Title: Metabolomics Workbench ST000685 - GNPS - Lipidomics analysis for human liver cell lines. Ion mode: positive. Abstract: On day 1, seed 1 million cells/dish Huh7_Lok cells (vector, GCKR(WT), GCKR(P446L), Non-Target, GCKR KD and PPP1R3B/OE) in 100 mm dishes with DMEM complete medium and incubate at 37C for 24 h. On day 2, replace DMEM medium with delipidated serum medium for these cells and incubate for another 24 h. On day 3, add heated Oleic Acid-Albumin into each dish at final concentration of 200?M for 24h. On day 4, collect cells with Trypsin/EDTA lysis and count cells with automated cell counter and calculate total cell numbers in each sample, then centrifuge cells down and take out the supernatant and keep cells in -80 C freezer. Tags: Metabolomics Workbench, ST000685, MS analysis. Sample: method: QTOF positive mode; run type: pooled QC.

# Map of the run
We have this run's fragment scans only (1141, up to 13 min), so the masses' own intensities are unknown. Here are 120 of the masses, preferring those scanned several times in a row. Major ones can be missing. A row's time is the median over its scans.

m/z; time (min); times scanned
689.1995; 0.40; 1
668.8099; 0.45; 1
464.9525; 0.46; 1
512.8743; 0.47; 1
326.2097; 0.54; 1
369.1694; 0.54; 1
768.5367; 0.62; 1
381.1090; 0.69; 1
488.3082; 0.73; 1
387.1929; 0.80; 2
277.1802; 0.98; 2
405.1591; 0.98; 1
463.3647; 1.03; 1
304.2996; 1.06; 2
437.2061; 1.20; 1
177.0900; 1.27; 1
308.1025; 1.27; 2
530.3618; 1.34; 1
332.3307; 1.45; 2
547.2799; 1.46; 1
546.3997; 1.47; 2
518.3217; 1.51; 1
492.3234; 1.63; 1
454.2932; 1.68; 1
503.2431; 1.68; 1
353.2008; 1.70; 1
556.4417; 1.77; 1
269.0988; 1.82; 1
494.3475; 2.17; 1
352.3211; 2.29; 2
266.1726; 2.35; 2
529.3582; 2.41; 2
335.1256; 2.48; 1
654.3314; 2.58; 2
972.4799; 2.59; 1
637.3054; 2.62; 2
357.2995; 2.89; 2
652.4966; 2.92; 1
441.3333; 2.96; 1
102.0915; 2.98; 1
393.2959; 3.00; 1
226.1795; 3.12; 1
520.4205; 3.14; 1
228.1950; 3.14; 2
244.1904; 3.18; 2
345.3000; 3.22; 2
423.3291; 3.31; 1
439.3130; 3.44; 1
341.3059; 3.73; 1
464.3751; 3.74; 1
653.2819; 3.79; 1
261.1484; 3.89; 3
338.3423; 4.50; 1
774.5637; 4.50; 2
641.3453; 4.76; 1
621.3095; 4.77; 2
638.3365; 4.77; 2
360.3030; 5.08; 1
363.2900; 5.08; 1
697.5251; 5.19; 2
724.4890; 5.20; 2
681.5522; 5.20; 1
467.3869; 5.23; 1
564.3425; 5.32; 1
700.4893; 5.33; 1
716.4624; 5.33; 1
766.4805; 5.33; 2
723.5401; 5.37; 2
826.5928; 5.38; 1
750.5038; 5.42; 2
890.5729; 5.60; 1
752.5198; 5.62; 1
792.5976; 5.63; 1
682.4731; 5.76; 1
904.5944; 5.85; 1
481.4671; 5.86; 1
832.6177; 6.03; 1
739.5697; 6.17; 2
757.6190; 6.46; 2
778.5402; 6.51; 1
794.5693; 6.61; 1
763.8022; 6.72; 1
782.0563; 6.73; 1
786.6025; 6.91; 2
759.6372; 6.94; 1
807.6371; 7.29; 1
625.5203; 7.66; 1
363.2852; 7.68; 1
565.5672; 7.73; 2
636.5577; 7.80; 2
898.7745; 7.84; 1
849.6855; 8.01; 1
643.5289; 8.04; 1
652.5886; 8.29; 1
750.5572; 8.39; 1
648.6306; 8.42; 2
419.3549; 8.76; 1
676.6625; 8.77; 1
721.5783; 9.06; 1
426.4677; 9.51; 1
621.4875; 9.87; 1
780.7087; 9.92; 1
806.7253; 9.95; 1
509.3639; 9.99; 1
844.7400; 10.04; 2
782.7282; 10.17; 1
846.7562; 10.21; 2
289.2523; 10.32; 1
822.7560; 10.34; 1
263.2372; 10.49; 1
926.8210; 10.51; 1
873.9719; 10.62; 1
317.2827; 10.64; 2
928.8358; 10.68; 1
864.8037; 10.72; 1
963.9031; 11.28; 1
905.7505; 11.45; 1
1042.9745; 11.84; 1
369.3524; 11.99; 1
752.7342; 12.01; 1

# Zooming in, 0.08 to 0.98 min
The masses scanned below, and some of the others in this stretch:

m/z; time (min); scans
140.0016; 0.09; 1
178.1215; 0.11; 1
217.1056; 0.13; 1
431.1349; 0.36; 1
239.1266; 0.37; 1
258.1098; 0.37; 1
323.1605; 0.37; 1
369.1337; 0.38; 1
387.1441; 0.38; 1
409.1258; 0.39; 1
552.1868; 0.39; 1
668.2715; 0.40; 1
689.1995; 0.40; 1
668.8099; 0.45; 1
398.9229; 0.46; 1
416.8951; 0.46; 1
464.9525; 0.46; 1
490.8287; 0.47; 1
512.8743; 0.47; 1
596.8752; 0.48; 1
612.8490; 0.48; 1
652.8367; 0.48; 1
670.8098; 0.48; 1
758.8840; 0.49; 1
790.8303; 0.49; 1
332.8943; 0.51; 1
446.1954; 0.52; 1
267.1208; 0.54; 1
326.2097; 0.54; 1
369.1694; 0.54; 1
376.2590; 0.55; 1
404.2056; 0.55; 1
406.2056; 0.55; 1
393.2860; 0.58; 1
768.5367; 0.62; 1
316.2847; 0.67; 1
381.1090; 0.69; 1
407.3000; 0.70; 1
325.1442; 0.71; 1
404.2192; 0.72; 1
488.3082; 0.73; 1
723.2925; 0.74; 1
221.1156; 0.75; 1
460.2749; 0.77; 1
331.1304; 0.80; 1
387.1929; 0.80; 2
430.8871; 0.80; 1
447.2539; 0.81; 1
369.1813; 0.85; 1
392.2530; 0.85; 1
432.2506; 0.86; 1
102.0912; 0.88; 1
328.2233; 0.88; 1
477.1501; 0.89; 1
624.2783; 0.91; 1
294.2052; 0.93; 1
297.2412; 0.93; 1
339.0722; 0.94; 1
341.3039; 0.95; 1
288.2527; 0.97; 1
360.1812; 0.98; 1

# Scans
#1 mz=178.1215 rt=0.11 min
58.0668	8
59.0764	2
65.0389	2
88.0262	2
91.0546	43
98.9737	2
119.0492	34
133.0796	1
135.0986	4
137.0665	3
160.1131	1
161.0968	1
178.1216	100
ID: Composition C11H16NO+; not identified further.
Assigned peaks:
- m/z 65.0389 C5H5+ (C6H11NO lost)
- m/z 91.0546 C7H7+ (C4H9NO lost)
- m/z 119.0492 C8H7O+ (C3H9N lost)
- m/z 178.1216 C11H16NO+ precursor

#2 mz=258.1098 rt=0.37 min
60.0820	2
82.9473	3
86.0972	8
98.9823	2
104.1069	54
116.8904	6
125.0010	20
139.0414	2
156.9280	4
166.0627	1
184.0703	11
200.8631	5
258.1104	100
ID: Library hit: Glycero-3-phosphocholine; C8H20NO6P; [M+H]+; C(C[N+](C)(C)C)OP(=O)([O-])OCC(O)CO. No standard was run, so an isomer is possible.
Assigned peaks:
- m/z 60.0820 C3H10N+ (C5H11O6P lost)
- m/z 86.0972 C5H12N+ (C3H9O6P lost)
- m/z 104.1069 C5H14NO+ (C3H7O5P lost)
- m/z 125.0010 C2H6O4P+ (C6H15NO2 lost)
- m/z 166.0627 C5H13NO3P+ (C3H8O3 lost)
- m/z 258.1104 C8H21NO6P+ precursor

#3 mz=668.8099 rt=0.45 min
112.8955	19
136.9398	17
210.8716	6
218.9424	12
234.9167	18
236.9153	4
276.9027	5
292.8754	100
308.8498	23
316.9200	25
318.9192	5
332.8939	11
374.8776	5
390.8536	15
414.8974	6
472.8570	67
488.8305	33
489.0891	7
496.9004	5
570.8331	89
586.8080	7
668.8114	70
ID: Likely inorganic or metal-containing ion.

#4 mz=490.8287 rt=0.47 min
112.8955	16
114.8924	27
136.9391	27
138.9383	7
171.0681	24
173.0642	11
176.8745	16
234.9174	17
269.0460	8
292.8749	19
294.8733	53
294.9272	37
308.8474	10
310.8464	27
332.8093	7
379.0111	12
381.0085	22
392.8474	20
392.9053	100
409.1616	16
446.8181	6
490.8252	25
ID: Likely inorganic or metal-containing ion.

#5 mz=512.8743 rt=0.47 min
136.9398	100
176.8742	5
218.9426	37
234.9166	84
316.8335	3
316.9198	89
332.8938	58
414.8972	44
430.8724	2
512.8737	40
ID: Likely inorganic or metal-containing ion.

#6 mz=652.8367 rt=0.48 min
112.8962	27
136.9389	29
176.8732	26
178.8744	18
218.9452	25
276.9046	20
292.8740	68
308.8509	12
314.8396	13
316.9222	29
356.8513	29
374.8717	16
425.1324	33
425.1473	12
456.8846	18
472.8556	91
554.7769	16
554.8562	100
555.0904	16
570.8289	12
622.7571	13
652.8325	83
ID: Likely inorganic or metal-containing ion.

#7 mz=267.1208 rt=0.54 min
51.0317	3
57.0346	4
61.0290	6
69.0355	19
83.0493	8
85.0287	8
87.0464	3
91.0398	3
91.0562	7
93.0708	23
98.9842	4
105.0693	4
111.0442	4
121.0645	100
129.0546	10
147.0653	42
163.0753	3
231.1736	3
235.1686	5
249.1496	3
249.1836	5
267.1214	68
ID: Composition C14H19O5+; not identified further.
Assigned peaks:
- m/z 61.0290 C2H5O2+
- m/z 83.0493 C5H7O+ (C9H12O4 lost)
- m/z 85.0287 C4H5O2+ (C10H14O3 lost)
- m/z 93.0708 C7H9+ (C7H10O5 lost)
- m/z 111.0442 C6H7O2+ (C8H12O3 lost)
- m/z 121.0645 C8H9O+ (C6H10O4 lost)
- m/z 129.0546 C6H9O3+ (C8H10O2 lost)
- m/z 147.0653 C6H11O4+ (C8H8O lost)
- m/z 267.1214 C14H19O5+ precursor
Ranked candidates for C14H20O6 [M+H-H2O]+:
- Cc1ccc(C2OC(CO)C(O)C(C(O)CO)O2)cc1 6%
- Cc1ccc(C2OCC(O)C(C(O)C(O)CO)O2)cc1 6%
- something else 88%

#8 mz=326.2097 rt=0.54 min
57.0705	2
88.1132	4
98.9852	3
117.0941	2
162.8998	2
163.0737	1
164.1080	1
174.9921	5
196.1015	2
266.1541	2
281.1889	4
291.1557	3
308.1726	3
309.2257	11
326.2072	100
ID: Neutral losses: CH3NO to 281.1889. Fragments with one fitting formula: 164.1080 C10H14NO+, 88.1132 C5H14N+, 57.0705 C4H9+.

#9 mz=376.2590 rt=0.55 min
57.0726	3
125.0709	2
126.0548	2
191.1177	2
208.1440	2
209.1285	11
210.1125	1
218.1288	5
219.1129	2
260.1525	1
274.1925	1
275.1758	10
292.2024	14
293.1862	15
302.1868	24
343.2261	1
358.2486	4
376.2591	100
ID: Tentatively CC(C)(C)C(=O)Nc1cc(NC(=O)C(C)(C)C)cc(NC(=O)C(C)(C)C)c1 (C21H33N3O3, [M+H]+).
Assigned peaks:
- m/z 125.0709 C6H9N2O+
- m/z 126.0548 C6H8NO2+
- m/z 191.1177 C11H15N2O+ (C10H19NO2 lost)
- m/z 208.1440 C11H18N3O+ (C10H16O2 lost)
- m/z 209.1285 C11H17N2O2+ (C10H17NO lost)
- m/z 210.1125 C11H16NO3+ (C10H18N2 lost)
- m/z 218.1288 C12H16N3O+ (C9H18O2 lost)
- m/z 219.1129 C12H15N2O2+ (C9H19NO lost)
- m/z 274.1925 C16H24N3O+ (C5H10O2 lost)
- m/z 275.1758 C16H23N2O2+ (C5H11NO lost)
- m/z 292.2024 C16H26N3O2+ (C5H8O lost)
- m/z 293.1862 C16H25N2O3+ (C5H9N lost)
- m/z 302.1868 C17H24N3O2+ (C4H10O lost)
- m/z 358.2486 C21H32N3O2+ (H2O lost)
- m/z 376.2591 C21H34N3O3+ precursor
Ranked candidates for C21H33N3O3 [M+H]+:
- CC(C)(C)C(=O)Nc1cc(NC(=O)C(C)(C)C)cc(NC(=O)C(C)(C)C)c1 70%
- something else 30%

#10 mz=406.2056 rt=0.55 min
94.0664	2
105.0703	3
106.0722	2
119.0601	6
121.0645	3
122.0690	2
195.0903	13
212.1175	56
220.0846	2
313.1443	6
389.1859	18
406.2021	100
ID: Composition C26H24N5+; not identified further.
Assigned peaks:
- m/z 105.0703 C8H9+
- m/z 119.0601 C7H7N2+
- m/z 195.0903 C13H11N2+
- m/z 212.1175 C13H14N3+ (C13H10N2 lost)
- m/z 313.1443 C20H17N4+ (C6H7N lost)
- m/z 406.2021 C26H24N5+ precursor

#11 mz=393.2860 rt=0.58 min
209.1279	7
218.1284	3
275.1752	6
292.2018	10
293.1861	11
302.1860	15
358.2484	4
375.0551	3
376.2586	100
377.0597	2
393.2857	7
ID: Comes out with scan 9, and together they fit one molecule, C21H33N3O3, as [M+H]+ there and [M+NH4]+ here. The ion is then C21H37N4O3+.
Assigned peaks:
- m/z 209.1279 C11H17N2O2+ (C10H20N2O lost)
- m/z 275.1752 C16H23N2O2+ (C5H14N2O lost)
- m/z 292.2018 C16H26N3O2+ (C5H11NO lost)
- m/z 293.1861 C16H25N2O3+ (C5H12N2 lost)
- m/z 376.2586 C21H34N3O3+ (NH3 lost)
- m/z 393.2857 C21H37N4O3+ precursor

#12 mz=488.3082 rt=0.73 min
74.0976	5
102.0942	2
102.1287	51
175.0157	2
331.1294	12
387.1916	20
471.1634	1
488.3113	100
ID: Fragments with one fitting formula: 102.1287 C6H16N+, 74.0976 C4H12N+. Ranked ion formulas (unconfirmed): C23H48NNaO6P+, score 0.11.

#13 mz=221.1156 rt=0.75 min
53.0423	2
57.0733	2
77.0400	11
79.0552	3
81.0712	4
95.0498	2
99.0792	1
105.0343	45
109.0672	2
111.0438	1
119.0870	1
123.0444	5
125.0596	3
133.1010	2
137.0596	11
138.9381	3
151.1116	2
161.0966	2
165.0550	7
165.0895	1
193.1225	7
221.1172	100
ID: Tentative composition C13H17O3+. A better scan would help confirm this.
Assigned peaks:
- m/z 77.0400 C6H5+ (C7H12O3 lost)
- m/z 79.0552 C6H7+ (C7H10O3 lost)
- m/z 81.0712 C6H9+ (C7H8O3 lost)
- m/z 95.0498 C6H7O+ (C7H10O2 lost)
- m/z 105.0343 C7H5O+ (C6H12O2 lost)
- m/z 123.0444 C7H7O2+ (C6H10O lost)
- m/z 125.0596 C7H9O2+ (C6H8O lost)
- m/z 133.1010 C10H13+ (C3H4O3 lost)
- m/z 137.0596 C8H9O2+ (C5H8O lost)
- m/z 151.1116 C10H15O+ (C3H2O2 lost)
- m/z 161.0966 C11H13O+ (C2H4O2 lost)
- m/z 165.0550 C9H9O3+ (C4H8 lost)
- m/z 193.1225 C12H17O2+ (CO lost)
- m/z 221.1172 C13H17O3+ precursor

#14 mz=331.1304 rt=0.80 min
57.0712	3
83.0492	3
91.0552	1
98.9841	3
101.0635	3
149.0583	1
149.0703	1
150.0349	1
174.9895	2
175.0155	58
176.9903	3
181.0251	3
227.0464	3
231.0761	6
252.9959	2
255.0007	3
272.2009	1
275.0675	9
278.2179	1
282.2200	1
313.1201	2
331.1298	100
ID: Tentative composition C15H24O6P+.
Assigned peaks:
- m/z 57.0712 C4H9+
- m/z 83.0492 C5H7O+
- m/z 98.9841 H4O4P+
- m/z 175.0155 C6H8O4P+ (C9H16O2 lost)
- m/z 181.0251 C5H10O5P+ (C10H14O lost)
- m/z 227.0464 C10H12O4P+ (C5H12O2 lost)
- m/z 231.0761 C10H16O4P+ (C5H8O2 lost)
- m/z 275.0675 C11H16O6P+ (C4H8 lost)
- m/z 331.1298 C15H24O6P+ precursor
Ranked candidates for C15H23O6P [M+H]+:
- CCCCOP(=O)(OCC1(CO)COC1)Oc1ccccc1 (in silico) 15%
- something else 85%

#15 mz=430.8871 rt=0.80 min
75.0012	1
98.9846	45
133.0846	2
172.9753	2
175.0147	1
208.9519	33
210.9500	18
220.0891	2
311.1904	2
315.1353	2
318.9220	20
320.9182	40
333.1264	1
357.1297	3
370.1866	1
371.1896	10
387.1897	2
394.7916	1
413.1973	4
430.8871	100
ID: Likely inorganic or metal-containing ion.

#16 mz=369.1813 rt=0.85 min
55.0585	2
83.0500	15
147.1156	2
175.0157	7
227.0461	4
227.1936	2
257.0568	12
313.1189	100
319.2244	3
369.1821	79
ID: Tentative composition C21H25N2O4+.
Assigned peaks:
- m/z 83.0500 C5H7O+
- m/z 227.0461 C12H7N2O3+ (C9H18O lost)
- m/z 257.0568 C13H9N2O4+ (C8H16 lost)
- m/z 313.1189 C17H17N2O4+ (C4H8 lost)
- m/z 369.1821 C21H25N2O4+ precursor

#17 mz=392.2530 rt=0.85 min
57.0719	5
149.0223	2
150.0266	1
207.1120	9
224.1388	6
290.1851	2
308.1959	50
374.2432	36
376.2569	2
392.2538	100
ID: Ion C21H34N3O4+, likely [M+H]+ of C21H33N3O4; structure open. Likely class: Benzene and substituted derivatives.
Assigned peaks:
- m/z 149.0223 C8H5O3+
- m/z 207.1120 C11H15N2O2+ (C10H19NO2 lost)
- m/z 224.1388 C11H18N3O2+ (C10H16O2 lost)
- m/z 308.1959 C16H26N3O3+ (C5H8O lost)
- m/z 374.2432 C21H32N3O3+ (H2O lost)
- m/z 392.2538 C21H34N3O4+ precursor
Ranked candidates for C21H33N3O4 [M+H]+:
- CC(C)(C)C(=O)Nc1cc(NC(=O)C(C)(C)C)c(O)c(NC(=O)C(C)(C)C)c1 (in silico) 4%
- CC(C)CC(=O)Nc1cc(NC(=O)CC(C)C)c(O)c(NC(=O)CC(C)C)c1 (in silico) 4%
- CCCCC(=O)Nc1cc(NC(=O)CCCC)c(O)c(NC(=O)CCCC)c1 (in silico) 3%
- something else 89%

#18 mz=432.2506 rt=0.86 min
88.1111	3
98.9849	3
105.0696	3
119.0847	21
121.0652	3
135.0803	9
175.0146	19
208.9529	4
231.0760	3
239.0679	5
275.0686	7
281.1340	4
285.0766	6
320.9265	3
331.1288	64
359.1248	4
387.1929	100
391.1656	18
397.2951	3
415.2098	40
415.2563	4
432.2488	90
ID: Neutral losses: C2H7N to 387.1929. Ranked ion formulas (unconfirmed): C21H39NO6P+, score 0.26; C23H34N3O5+, score 0.12.

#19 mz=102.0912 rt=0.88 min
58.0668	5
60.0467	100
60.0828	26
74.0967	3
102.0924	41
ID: Tentative composition C5H12NO+. Much of the strong signal is not assigned to this ion.

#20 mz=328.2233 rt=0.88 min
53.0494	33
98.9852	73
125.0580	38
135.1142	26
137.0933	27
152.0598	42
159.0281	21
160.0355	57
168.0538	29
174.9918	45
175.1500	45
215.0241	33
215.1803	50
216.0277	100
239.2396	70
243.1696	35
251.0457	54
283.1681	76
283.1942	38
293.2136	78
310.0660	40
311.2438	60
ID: No confident match or formula.

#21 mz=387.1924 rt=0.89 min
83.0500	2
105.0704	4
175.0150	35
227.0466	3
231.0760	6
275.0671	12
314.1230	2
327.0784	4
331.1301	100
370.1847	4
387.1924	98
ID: Tentative composition C21H27N2O5+. A better scan would help confirm this.
Assigned peaks:
- m/z 231.0760 C12H11N2O3+ (C9H16O2 lost)
- m/z 275.0671 C13H11N2O5+ (C8H16 lost)
- m/z 331.1301 C17H19N2O5+ (C4H8 lost)
- m/z 387.1924 C21H27N2O5+ precursor

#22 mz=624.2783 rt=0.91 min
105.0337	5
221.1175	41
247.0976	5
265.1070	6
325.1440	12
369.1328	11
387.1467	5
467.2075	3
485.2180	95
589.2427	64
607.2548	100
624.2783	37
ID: Neutral losses: H2O + NH3 to 589.2427. Ranked ion formulas (unconfirmed): C27H47NO13P+, score 0.38; C29H42N3O12+, score 0.16; C32H41F3NO8+, score 0.15.

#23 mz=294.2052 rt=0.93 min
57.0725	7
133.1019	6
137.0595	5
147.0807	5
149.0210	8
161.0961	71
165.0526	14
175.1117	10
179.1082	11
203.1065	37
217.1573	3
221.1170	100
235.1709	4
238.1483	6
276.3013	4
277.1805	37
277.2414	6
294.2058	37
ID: Tentative composition C17H28NO3+.
Assigned peaks:
- m/z 133.1019 C10H13+ (C7H15NO3 lost)
- m/z 137.0595 C8H9O2+ (C9H19NO lost)
- m/z 147.0807 C10H11O+ (C7H17NO2 lost)
- m/z 161.0961 C11H13O+ (C6H15NO2 lost)
- m/z 175.1117 C12H15O+ (C5H13NO2 lost)
- m/z 221.1170 C13H17O3+ (C4H11N lost)
- m/z 235.1709 C15H23O2+ (C2H5NO lost)
- m/z 277.1805 C17H25O3+ (NH3 lost)
- m/z 294.2058 C17H28NO3+ precursor

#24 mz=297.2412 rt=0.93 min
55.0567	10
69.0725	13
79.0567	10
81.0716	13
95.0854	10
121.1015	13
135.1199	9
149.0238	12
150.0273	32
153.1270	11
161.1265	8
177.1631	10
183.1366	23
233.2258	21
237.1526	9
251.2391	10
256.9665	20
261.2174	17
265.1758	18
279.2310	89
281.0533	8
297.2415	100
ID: Tentative composition C18H33O3+.
Assigned peaks:
- m/z 95.0854 C7H11+
- m/z 121.1015 C9H13+ (C9H20O3 lost)
- m/z 153.1270 C10H17O+ (C8H16O2 lost)
- m/z 177.1631 C13H21+ (C5H12O3 lost)
- m/z 183.1366 C11H19O2+ (C7H14O lost)
- m/z 233.2258 C17H29+ (CH2O2 + H2O lost)
- m/z 279.2310 C18H31O2+ (H2O lost)
- m/z 297.2415 C18H33O3+ precursor

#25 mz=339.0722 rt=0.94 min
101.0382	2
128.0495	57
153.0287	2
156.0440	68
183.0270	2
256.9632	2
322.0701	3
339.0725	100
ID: Tentatively 1-[(2,4-dinitrophenyl)diazenyl]naphthalen-2-ol, O=[N+]([O-])c1ccc(N=Nc2c(O)ccc3ccccc23)c([N+](=O)[O-])c1 (C16H10N4O5, [M+H]+).
Assigned peaks:
- m/z 128.0495 C9H6N+
- m/z 156.0440 C10H6NO+ (C6H5N3O4 lost)
- m/z 339.0725 C16H11N4O5+ precursor
Ranked candidates for C16H10N4O5 [M+H]+:
- 1-[(2,4-dinitrophenyl)diazenyl]naphthalen-2-ol, O=[N+]([O-])c1ccc(N=Nc2c(O)ccc3ccccc23)c([N+](=O)[O-])c1 65%
- 2-[(2,4-dinitrophenyl)diazenyl]naphthalen-1-ol, O=[N+]([O-])c1ccc(N=Nc2ccc3ccccc3c2O)c([N+](=O)[O-])c1 4%
- 1-[(2,6-dinitrophenyl)diazenyl]naphthalen-2-ol, O=[N+]([O-])c1cccc([N+](=O)[O-])c1N=Nc1c(O)ccc2ccccc12 4%
- something else 27%

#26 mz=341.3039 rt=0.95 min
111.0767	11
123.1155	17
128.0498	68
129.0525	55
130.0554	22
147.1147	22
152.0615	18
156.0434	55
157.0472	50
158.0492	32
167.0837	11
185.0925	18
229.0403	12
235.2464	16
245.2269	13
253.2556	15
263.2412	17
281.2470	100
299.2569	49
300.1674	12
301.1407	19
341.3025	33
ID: Tentative composition C21H41O3+. A better scan would help confirm this.

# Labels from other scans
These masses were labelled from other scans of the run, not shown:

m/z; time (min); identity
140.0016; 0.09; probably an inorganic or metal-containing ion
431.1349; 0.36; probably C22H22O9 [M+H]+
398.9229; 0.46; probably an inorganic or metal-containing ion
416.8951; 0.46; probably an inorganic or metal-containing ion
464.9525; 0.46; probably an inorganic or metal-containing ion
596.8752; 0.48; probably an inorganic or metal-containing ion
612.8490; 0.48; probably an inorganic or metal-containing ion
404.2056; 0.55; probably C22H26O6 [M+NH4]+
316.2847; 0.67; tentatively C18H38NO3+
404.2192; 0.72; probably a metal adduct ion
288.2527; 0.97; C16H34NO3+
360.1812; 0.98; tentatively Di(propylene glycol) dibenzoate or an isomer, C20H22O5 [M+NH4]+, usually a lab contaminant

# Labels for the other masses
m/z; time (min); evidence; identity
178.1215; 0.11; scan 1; C11H16NO+
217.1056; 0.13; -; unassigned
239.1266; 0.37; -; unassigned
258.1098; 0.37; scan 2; putatively Glycero-3-phosphocholine, C8H20NO6P [M+H]+
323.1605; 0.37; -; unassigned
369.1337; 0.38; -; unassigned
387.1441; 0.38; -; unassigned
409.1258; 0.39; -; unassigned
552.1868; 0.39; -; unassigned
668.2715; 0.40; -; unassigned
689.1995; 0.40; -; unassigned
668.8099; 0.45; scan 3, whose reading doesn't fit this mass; unassigned
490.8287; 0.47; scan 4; probably an inorganic or metal-containing ion
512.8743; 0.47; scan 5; probably an inorganic or metal-containing ion
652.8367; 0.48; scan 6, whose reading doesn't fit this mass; unassigned
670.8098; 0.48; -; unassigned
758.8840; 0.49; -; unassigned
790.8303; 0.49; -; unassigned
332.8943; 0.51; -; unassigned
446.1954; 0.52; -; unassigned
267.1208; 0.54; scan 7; C14H19O5+
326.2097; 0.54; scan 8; unassigned
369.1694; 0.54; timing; probably [M+H-H2O]+ of the molecule that gives 404.2056 (C22H26O6)
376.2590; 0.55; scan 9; tentatively CC(C)(C)C(=O)Nc1cc(NC(=O)C(C)(C)C)cc(NC(=O)C(C)(C)C)c1, C21H33N3O3 [M+H]+, usually a lab contaminant
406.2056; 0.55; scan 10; C26H24N5+
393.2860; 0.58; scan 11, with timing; probably [M+NH4]+ of the molecule that gives 376.2590 (C21H33N3O3), usually a lab contaminant
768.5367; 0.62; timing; probably [2M+NH4]+ of the molecule that gives 376.2590 (C21H33N3O3), usually a lab contaminant
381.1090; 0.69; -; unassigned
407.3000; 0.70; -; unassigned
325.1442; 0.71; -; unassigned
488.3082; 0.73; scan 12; unassigned
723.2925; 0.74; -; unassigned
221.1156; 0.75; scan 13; tentatively C13H17O3+
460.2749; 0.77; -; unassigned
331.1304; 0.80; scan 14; tentatively C15H24O6P+
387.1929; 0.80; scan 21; tentatively C21H27N2O5+
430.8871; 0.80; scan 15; probably an inorganic or metal-containing ion
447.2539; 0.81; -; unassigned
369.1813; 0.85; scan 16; tentatively C21H25N2O4+
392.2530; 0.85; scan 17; probably C21H33N3O4 [M+H]+
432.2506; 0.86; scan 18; unassigned
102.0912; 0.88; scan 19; tentatively C5H12NO+ (the spectrum may be mixed)
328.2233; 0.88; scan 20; unassigned
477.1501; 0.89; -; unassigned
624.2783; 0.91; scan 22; unassigned
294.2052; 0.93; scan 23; tentatively C17H28NO3+
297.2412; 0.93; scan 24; tentatively C18H33O3+
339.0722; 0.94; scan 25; tentatively 1-[(2,4-dinitrophenyl)diazenyl]naphthalen-2-ol, C16H10N4O5 [M+H]+
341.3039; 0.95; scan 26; tentatively C21H41O3+

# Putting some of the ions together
- At 0.55 min, 3 masses probably come from one molecule, tentatively CC(C)(C)C(=O)Nc1cc(NC(=O)C(C)(C)C)cc(NC(=O)C(C)(C)C)c1 (C21H33N3O3), usually a lab contaminant: 376.2590 [M+H]+, 393.2860 [M+NH4]+ and 768.5367 [2M+NH4]+.
- At 0.55 min, 2 masses probably come from one molecule, C22H26O6: 404.2056 [M+NH4]+ and 369.1694 [M+H-H2O]+.